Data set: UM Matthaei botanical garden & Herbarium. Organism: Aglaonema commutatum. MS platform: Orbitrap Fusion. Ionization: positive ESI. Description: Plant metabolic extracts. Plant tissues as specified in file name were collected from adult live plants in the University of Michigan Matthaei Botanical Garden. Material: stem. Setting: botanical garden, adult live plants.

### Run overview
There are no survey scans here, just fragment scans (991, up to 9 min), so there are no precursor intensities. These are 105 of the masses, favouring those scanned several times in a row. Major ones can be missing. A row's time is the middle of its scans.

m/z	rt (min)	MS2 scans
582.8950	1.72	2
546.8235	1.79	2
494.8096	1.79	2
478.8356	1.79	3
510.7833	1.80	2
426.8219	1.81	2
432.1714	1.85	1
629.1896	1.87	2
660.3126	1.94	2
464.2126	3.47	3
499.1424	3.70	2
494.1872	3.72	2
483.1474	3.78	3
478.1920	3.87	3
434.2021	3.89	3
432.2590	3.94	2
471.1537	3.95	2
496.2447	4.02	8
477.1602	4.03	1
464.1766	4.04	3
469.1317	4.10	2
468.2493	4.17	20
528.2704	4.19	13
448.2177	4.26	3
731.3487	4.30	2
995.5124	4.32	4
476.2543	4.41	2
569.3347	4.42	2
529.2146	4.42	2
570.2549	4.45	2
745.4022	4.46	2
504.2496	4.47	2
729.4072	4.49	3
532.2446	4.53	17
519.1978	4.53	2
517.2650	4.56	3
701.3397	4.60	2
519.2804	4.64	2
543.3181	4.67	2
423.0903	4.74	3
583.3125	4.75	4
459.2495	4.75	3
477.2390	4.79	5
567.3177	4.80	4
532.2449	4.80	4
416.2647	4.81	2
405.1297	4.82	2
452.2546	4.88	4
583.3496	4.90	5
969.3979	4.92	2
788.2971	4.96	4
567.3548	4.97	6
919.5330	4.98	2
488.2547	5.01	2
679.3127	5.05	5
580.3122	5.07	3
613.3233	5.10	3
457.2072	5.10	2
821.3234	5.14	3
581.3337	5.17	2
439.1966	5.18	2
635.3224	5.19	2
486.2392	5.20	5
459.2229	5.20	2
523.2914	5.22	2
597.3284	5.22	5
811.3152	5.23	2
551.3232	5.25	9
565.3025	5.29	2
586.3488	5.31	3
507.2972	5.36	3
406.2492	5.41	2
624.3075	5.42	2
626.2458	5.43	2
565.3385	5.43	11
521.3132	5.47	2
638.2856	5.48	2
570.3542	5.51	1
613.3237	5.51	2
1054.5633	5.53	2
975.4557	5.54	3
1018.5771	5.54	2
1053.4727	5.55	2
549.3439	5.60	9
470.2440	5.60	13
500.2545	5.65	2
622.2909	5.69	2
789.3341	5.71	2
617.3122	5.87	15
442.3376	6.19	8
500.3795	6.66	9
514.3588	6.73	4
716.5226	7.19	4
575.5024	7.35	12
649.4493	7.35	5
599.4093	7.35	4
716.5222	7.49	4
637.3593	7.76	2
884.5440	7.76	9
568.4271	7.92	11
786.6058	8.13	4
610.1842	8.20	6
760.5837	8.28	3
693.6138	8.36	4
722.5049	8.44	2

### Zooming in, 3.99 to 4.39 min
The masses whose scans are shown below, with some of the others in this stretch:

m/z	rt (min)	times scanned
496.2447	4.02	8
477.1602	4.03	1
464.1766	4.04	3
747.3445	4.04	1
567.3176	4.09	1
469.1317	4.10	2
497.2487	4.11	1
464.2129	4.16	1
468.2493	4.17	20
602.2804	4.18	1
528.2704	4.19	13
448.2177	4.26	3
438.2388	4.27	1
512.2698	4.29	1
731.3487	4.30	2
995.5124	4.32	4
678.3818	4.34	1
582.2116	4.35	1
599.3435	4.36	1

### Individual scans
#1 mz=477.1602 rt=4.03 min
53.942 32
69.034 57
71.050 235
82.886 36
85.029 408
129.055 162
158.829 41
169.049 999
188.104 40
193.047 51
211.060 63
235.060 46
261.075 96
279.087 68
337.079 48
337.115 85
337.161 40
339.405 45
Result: Likely formula C20H28O13 ([M+H]+, ion C20H29O13+). Confidence 0.92. Likely class: Organooxygen compounds.
Structure candidates for C20H28O13 [M+H]+, most likely first:
- CC(=O)c1c(O)cc(OC2OC(CO)C(O)C(O)C2OC2OC(C)C(O)C(O)C2O)cc1O, p=11%
- CC(=O)c1c(O)cc(OC2OC(COC3OC(C)C(O)C(O)C3O)C(O)C(O)C2O)cc1O (in silico), p=9%
- other, p=80%
Peaks:
- 69.034 = C4H5O+
- 71.050 = C4H7O+
- 85.029 = C4H5O2+
- 129.055 = C6H9O3+
- 169.049 = C8H9O4+
- 211.060 = C10H11O5+
- 235.060 = C12H11O5+
- 261.075 = C14H13O5+
- 279.087 = C14H15O6+
- 337.115 = C13H21O10+

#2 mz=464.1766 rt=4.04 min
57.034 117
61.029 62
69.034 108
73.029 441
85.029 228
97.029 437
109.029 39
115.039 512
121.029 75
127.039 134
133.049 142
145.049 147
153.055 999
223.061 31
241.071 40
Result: C19H26O12, seen as [M+NH4]+. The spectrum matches Gaultherin, COC(=O)c1ccccc1OC1OC(COC2OCC(O)C(O)C2O)C(O)C(O)C1O (MSI level 2). Stereochemistry is not determined. Compound class: Organic oxygen compounds / Organooxygen compounds.
Peaks:
- 57.034 = C3H5O+
- 61.029 = C2H5O2+
- 69.034 = C4H5O+
- 73.029 = C3H5O2+
- 85.029 = C4H5O2+
- 97.029 = C5H5O2+
- 115.039 = C5H7O3+
- 121.029 = C7H5O2+
- 127.039 = C6H7O3+
- 133.049 = C5H9O4+
- 145.049 = C6H9O4+
- 153.055 = C8H9O3+
- 241.071 = C11H13O6+

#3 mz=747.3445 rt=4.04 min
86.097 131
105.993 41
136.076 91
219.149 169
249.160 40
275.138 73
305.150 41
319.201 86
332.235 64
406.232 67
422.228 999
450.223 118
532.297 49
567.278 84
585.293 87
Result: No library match. No confident formula. Small ions: 136.076 C8H10NO+, 86.097 C5H12N+.

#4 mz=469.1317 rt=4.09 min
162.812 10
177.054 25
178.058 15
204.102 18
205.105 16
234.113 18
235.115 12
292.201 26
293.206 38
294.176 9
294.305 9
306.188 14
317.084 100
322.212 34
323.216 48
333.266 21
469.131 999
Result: Elutes with scan 2, and the two masses fit one molecule, C19H26O12, as [M+NH4]+ there and [M+Na]+ here. That would make the ion C19H26NaO12+.

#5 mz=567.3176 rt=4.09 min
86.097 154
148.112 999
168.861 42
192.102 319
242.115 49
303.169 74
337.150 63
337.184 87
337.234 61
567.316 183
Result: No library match. No confident formula. Small ions: 148.112 C10H14N+, 86.097 C5H12N+.

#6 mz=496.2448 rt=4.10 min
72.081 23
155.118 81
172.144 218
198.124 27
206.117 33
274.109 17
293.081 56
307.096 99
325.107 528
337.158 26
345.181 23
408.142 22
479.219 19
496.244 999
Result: Likely formula C27H33N3O6 ([M+H]+, ion C27H34N3O6+). Confidence 0.85.
Structure candidates for C27H33N3O6 [M+H]+, most likely first:
- COc1cc2cc(OC)c1C=CC(=O)NCCCCNCCCNC(=O)C=Cc1ccc(O)c(c1)O2, p=15%
- COc1ccc2cc1Oc1cc(cc(OC)c1O)C=CC(=O)NCCCCNCCCNC(=O)C=C2, p=13%
- COc1c2ccc(c1OC)Oc1cc(ccc1O)C=CC(=O)NCCCNCCCCNC(=O)C=C2, p=4%
- other, p=68%
Peaks:
- 72.081 = C4H10N+
- 155.118 = C8H15N2O+
- 172.144 = C8H18N3O+
- 198.124 = C9H16N3O2+
- 206.117 = C12H16NO2+
- 293.081 = C18H13O4+
- 307.096 = C19H15O4+
- 325.107 = C19H17O5+
- 337.158 = C25H21O+
- 345.181 = C19H25N2O4+
- 496.244 = precursor

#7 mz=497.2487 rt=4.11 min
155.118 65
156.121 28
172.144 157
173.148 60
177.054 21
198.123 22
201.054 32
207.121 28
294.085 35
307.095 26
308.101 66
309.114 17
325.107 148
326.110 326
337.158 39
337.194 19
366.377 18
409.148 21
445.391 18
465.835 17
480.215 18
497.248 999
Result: Likely formula C27H33N3O6 ([M+H]+, ion C27H34N3O6+). What was isolated is the M+1 isotope of that ion. Confidence 0.73.

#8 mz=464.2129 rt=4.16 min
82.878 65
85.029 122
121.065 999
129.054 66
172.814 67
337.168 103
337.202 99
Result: Likely formula C20H30O11 ([M+NH4]+, ion C20H34NO11+). Confidence 0.96.
Structure candidates for C20H30O11 [M+NH4]+, most likely first:
- COc1ccccc1COC1OC(COC2OC(C)C(O)C(O)C2O)C(O)C(O)C1O (in silico), p=7%
- CC1OC(OCC2OC(Oc3ccc(CCO)cc3)C(O)C(O)C2O)C(O)C(O)C1O, p=6%
- other, p=87%
Peaks:
- 85.029 = C4H5O2+
- 121.065 = C8H9O+
- 129.054 = C6H9O3+
- 337.202 = C19H29O5+

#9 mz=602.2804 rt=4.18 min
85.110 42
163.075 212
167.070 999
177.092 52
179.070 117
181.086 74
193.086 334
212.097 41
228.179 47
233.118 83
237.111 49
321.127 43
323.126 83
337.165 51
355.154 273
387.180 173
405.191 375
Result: Tentatively COc1cc(CC(CO)C(COC2OC(CO)C(O)C(O)C2O)Cc2cc(OC)c(O)c(OC)c2)cc(OC)c1O or a related isomer (C28H40O13, [M+NH4]+). Confidence 0.51. Likely class: Lignan glycosides.
Structure candidates for C28H40O13 [M+NH4]+, most likely first:
- COc1cc(CC(CO)C(COC2OC(CO)C(O)C(O)C2O)Cc2cc(OC)c(O)c(OC)c2)cc(OC)c1O, p=23%
- COCC(Cc1cc(OC)c(O)c(OC)c1)C(COC1OC(CO)C(O)C(O)C1O)Cc1cc(O)c(O)c(OC)c1, p=4%
- COc1cc(CC(CO)C(CO)Cc2cc(OC)c(OC3OC(CO)C(O)C(O)C3O)c(OC)c2)cc(OC)c1O, p=3%
- other, p=70%
Peaks:
- 163.075 = C10H11O2+
- 167.070 = C9H11O3+
- 177.092 = C11H13O2+
- 179.070 = C10H11O3+
- 181.086 = C10H13O3+
- 193.086 = C11H13O3+
- 233.118 = C14H17O3+
- 321.127 = C24H17O+
- 323.126 = C20H19O4+
- 337.165 = C18H25O6+
- 405.191 = C22H29O7+

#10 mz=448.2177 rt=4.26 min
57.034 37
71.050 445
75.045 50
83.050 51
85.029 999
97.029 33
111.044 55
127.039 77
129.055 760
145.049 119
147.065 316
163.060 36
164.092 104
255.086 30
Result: Tentatively CC1OC(OC2C(O)C(CO)OC(OCCc3ccccc3)C2O)C(O)C(O)C1O or a related isomer (C20H30O10, [M+NH4]+). Confidence 0.52. Likely class: Organooxygen compounds.
Peaks:
- 71.050 = C4H7O+
- 75.045 = C3H7O2+
- 83.050 = C5H7O+
- 85.029 = C4H5O2+
- 111.044 = C6H7O2+
- 127.039 = C6H7O3+
- 129.055 = C6H9O3+
- 145.049 = C6H9O4+
- 147.065 = C6H11O4+
- 164.092 = C6H14NO4+

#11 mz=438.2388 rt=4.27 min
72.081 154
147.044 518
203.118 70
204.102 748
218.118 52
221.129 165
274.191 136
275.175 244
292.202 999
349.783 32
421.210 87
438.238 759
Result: The ion is C25H32N3O4+. Confidence 1.00.
Peaks:
- 72.081 = C4H10N+
- 147.044 = C9H7O2+
- 203.118 = C12H15N2O+
- 204.102 = C12H14NO2+
- 218.118 = C13H16NO2+
- 221.129 = C12H17N2O2+
- 274.191 = C16H24N3O+
- 275.175 = C16H23N2O2+
- 292.202 = C16H26N3O2+
- 438.238 = precursor

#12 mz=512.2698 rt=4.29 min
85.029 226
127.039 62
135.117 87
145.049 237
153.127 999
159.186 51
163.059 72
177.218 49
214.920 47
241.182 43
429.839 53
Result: Likely formula C22H38O12 ([M+NH4]+, ion C22H42NO12+). Confidence 0.97.
Peaks:
- 85.029 = C4H5O2+
- 127.039 = C6H7O3+
- 135.117 = C10H15+
- 145.049 = C6H9O4+
- 153.127 = C10H17O+
- 163.059 = C6H11O5+

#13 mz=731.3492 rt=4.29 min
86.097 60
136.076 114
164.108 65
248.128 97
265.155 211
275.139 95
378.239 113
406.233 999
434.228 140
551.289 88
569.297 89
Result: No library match. No confident formula. Small ions: 164.108 C10H14NO+, 86.097 C5H12N+.

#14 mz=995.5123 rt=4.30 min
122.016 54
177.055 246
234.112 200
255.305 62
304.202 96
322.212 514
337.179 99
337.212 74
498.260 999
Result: The ion is C54H71N6O12+. Confidence 0.98.
Peaks:
- 177.055 = C10H9O3+
- 234.112 = C13H16NO3+
- 255.305 = C18H39+
- 304.202 = C17H26N3O2+
- 322.212 = C17H28N3O3+
- 498.260 = C27H36N3O6+

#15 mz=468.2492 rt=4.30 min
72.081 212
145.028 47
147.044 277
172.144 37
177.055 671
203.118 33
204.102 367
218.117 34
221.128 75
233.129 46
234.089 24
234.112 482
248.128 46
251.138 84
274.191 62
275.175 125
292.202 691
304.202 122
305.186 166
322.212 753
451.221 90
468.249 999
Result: The ion is C26H34N3O5+. Confidence 1.00.
Peaks:
- 72.081 = C4H10N+
- 145.028 = C9H5O2+
- 147.044 = C9H7O2+
- 172.144 = C8H18N3O+
- 177.055 = C10H9O3+
- 203.118 = C12H15N2O+
- 204.102 = C12H14NO2+
- 218.117 = C13H16NO2+
- 221.128 = C12H17N2O2+
- 233.129 = C13H17N2O2+
- 234.112 = C13H16NO3+
- 248.128 = C14H18NO3+
- 251.138 = C13H19N2O3+
- 274.191 = C16H24N3O+
- 275.175 = C16H23N2O2+
- 292.202 = C16H26N3O2+
- 304.202 = C17H26N3O2+
- 305.186 = C17H25N2O3+
- 322.212 = C17H28N3O3+
- 451.221 = C26H31N2O5+
- 468.249 = precursor

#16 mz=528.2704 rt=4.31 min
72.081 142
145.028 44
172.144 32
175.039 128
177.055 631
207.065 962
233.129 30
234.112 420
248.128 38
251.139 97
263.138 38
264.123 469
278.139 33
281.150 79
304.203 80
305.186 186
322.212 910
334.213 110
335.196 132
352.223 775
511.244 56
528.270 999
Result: Tentatively COc1cc(C=CC(=O)N(CCCCN)CCCNC(=O)C=Cc2cc(OC)c(O)c(OC)c2)ccc1O or a related isomer (C28H37N3O7, [M+H]+). Confidence 0.53.
Structure candidates for C28H37N3O7 [M+H]+, most likely first:
- COc1cc(C=CC(=O)N(CCCCN)CCCNC(=O)C=Cc2cc(OC)c(O)c(OC)c2)ccc1O, p=24%
- COc1cc(C=CC(=O)NCCCCNCCCNC(=O)C=Cc2cc(OC)c(O)c(OC)c2)ccc1O, p=14%
- COc1cc(C=CC(=O)NCCCCN(CCCN)C(=O)C=Cc2cc(OC)c(O)c(OC)c2)ccc1O, p=9%
- COc1cc(C=CC(=O)NCCCNCCCCNC(=O)C=Cc2cc(OC)c(O)c(OC)c2)ccc1O, p=6%
- COc1cc(C=CC(=O)NCCCN(CCCCN)C(=O)C=Cc2cc(OC)c(O)c(OC)c2)ccc1O, p=6%
- other, p=41%
Peaks:
- 72.081 = C4H10N+
- 145.028 = C9H5O2+
- 175.039 = C10H7O3+
- 177.055 = C10H9O3+
- 207.065 = C11H11O4+
- 234.112 = C13H16NO3+
- 251.139 = C13H19N2O3+
- 264.123 = C14H18NO4+
- 281.150 = C14H21N2O4+
- 304.203 = C17H26N3O2+
- 305.186 = C17H25N2O3+
- 322.212 = C17H28N3O3+
- 334.213 = C18H28N3O3+
- 335.196 = C18H27N2O4+
- 352.223 = C18H30N3O4+
- 511.244 = C28H35N2O7+
- 528.270 = precursor

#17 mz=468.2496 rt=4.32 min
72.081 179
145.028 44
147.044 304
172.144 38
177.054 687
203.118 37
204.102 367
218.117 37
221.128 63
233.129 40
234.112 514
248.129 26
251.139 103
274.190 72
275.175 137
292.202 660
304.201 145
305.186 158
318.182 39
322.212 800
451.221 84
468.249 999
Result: The ion is C26H34N3O5+. Confidence 1.00.
Peaks:
- 72.081 = C4H10N+
- 145.028 = C9H5O2+
- 147.044 = C9H7O2+
- 172.144 = C8H18N3O+
- 177.054 = C10H9O3+
- 203.118 = C12H15N2O+
- 204.102 = C12H14NO2+
- 218.117 = C13H16NO2+
- 221.128 = C12H17N2O2+
- 233.129 = C13H17N2O2+
- 234.112 = C13H16NO3+
- 251.139 = C13H19N2O3+
- 274.190 = C16H24N3O+
- 275.175 = C16H23N2O2+
- 292.202 = C16H26N3O2+
- 304.201 = C17H26N3O2+
- 305.186 = C17H25N2O3+
- 318.182 = C17H24N3O3+
- 322.212 = C17H28N3O3+
- 451.221 = C26H31N2O5+
- 468.249 = precursor

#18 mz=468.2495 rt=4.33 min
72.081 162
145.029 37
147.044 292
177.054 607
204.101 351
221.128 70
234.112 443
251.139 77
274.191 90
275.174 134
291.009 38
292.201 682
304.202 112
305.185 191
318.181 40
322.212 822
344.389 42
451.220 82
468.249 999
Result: The ion is C26H34N3O5+. Confidence 1.00.
Peaks:
- 72.081 = C4H10N+
- 145.029 = C9H5O2+
- 147.044 = C9H7O2+
- 177.054 = C10H9O3+
- 204.101 = C12H14NO2+
- 221.128 = C12H17N2O2+
- 234.112 = C13H16NO3+
- 251.139 = C13H19N2O3+
- 274.191 = C16H24N3O+
- 292.201 = C16H26N3O2+
- 304.202 = C17H26N3O2+
- 305.185 = C17H25N2O3+
- 318.181 = C17H24N3O3+
- 322.212 = C17H28N3O3+
- 468.249 = precursor

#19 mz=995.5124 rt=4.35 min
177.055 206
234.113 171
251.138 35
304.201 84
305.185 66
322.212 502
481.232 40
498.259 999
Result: The ion is C54H71N6O12+. Confidence 0.98.
Peaks:
- 177.055 = C10H9O3+
- 234.113 = C13H16NO3+
- 304.201 = C17H26N3O2+
- 305.185 = C17H25N2O3+
- 322.212 = C17H28N3O3+
- 498.259 = C27H36N3O6+

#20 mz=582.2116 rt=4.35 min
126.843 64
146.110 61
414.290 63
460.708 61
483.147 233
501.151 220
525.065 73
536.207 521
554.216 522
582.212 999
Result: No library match. No confident formula. Mass differences fit CO to 554.216, CH2O2 to 536.207.

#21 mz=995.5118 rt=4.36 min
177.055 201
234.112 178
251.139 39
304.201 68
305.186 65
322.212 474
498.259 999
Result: The ion is C54H71N6O12+. Confidence 0.98.
Peaks:
- 177.055 = C10H9O3+
- 234.112 = C13H16NO3+
- 304.201 = C17H26N3O2+
- 305.186 = C17H25N2O3+
- 322.212 = C17H28N3O3+
- 498.259 = C27H36N3O6+

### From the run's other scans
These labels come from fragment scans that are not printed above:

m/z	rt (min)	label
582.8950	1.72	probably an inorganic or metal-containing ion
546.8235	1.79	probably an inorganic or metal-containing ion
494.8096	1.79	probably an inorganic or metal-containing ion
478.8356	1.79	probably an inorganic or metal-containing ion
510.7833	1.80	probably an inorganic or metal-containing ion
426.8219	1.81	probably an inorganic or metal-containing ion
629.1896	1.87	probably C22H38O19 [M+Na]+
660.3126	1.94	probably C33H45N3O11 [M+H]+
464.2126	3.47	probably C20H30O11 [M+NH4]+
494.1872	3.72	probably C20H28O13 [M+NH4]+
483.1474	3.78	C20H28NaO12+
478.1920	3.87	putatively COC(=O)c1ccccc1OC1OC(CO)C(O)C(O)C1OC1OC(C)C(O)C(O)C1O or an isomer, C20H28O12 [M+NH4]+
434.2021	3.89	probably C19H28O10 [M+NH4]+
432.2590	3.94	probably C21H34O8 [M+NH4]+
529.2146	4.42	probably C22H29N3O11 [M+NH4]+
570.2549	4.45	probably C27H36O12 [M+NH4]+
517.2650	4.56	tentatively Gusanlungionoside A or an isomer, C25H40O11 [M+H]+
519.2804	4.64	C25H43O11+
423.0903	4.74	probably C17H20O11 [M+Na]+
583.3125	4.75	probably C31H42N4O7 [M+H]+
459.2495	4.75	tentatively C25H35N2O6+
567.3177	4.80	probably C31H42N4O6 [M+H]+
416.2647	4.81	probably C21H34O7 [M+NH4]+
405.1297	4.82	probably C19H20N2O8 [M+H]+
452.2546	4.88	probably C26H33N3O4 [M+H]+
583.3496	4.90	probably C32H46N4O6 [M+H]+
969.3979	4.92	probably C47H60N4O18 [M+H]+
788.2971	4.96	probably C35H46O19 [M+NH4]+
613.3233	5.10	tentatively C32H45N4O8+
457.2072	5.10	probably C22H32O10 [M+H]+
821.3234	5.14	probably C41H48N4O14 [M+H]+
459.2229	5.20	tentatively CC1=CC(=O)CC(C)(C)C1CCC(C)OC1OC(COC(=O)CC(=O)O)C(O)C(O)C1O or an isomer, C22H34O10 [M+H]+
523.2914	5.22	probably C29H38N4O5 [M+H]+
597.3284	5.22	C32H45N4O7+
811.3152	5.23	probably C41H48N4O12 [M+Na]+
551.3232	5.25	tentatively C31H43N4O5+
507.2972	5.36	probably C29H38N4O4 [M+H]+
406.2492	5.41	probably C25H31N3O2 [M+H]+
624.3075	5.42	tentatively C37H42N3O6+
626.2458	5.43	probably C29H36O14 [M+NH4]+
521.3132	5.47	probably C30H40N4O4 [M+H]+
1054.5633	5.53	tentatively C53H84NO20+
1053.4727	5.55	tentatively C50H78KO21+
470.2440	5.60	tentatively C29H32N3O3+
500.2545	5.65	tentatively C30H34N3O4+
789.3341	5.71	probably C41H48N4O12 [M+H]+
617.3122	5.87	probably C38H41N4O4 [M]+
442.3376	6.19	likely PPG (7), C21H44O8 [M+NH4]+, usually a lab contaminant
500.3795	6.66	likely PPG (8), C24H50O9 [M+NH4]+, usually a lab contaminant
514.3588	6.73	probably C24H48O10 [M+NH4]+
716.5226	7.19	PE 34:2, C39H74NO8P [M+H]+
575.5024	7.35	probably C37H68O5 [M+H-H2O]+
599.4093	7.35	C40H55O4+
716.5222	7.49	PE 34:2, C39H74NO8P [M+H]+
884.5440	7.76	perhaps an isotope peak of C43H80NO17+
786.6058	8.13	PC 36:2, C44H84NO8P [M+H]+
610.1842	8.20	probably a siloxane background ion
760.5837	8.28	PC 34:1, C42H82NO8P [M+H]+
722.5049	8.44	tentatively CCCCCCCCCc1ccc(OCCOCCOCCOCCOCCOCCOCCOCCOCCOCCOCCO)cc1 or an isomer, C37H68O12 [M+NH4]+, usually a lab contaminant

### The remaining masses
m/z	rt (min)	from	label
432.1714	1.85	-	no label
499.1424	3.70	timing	probably [M+Na]+ of the molecule that gives 494.1872 (C20H28O13)
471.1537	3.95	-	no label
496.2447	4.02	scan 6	probably C27H33N3O6 [M+H]+
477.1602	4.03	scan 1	probably C20H28O13 [M+H]+
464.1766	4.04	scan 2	putatively Gaultherin or an isomer, C19H26O12 [M+NH4]+
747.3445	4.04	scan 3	no label
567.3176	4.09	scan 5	no label
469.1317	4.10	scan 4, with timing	probably [M+Na]+ of the molecule that gives 464.1766 (putatively Gaultherin or an isomer)
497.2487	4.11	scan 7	perhaps an isotope peak of C27H34N3O6+
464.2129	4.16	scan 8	probably C20H30O11 [M+NH4]+
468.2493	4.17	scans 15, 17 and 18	C26H34N3O5+
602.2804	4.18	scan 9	tentatively COc1cc(CC(CO)C(COC2OC(CO)C(O)C(O)C2O)Cc2cc(OC)c(O)c(OC)c2)cc(OC)c1O or an isomer, C28H40O13 [M+NH4]+
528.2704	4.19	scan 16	tentatively COc1cc(C=CC(=O)N(CCCCN)CCCNC(=O)C=Cc2cc(OC)c(O)c(OC)c2)ccc1O or an isomer, C28H37N3O7 [M+H]+
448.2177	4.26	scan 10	tentatively CC1OC(OC2C(O)C(CO)OC(OCCc3ccccc3)C2O)C(O)C(O)C1O or an isomer, C20H30O10 [M+NH4]+
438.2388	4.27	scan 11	C25H32N3O4+
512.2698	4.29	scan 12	probably C22H38O12 [M+NH4]+
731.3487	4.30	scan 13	no label
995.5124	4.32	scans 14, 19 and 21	C54H71N6O12+
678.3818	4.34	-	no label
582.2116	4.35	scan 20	no label
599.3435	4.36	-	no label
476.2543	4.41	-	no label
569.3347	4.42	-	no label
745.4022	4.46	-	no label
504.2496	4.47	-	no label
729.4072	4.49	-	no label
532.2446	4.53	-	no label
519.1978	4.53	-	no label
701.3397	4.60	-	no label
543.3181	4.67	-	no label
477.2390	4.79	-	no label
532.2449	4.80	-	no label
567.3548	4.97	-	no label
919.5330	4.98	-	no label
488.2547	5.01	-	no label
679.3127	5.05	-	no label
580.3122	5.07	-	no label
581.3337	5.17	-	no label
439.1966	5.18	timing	probably [M+H-H2O]+ of the molecule that gives 457.2072 (C22H32O10)
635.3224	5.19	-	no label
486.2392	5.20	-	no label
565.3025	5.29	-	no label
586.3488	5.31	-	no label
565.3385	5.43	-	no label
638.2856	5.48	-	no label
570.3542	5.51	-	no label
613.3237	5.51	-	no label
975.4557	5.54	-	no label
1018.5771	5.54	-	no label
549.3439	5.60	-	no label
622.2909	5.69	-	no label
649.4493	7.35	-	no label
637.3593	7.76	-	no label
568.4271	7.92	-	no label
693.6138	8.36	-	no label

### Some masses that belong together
- At 3.72 min, 2 masses probably come from one molecule, C20H28O13: 494.1872 [M+NH4]+ and 499.1424 [M+Na]+.
- At 4.04 min, 2 masses probably come from one molecule, putatively Gaultherin or an isomer (C19H26O12): 464.1766 [M+NH4]+ and 469.1317 [M+Na]+.
- At 5.10 min, 2 masses probably come from one molecule, C22H32O10: 457.2072 [M+H]+ and 439.1966 [M+H-H2O]+.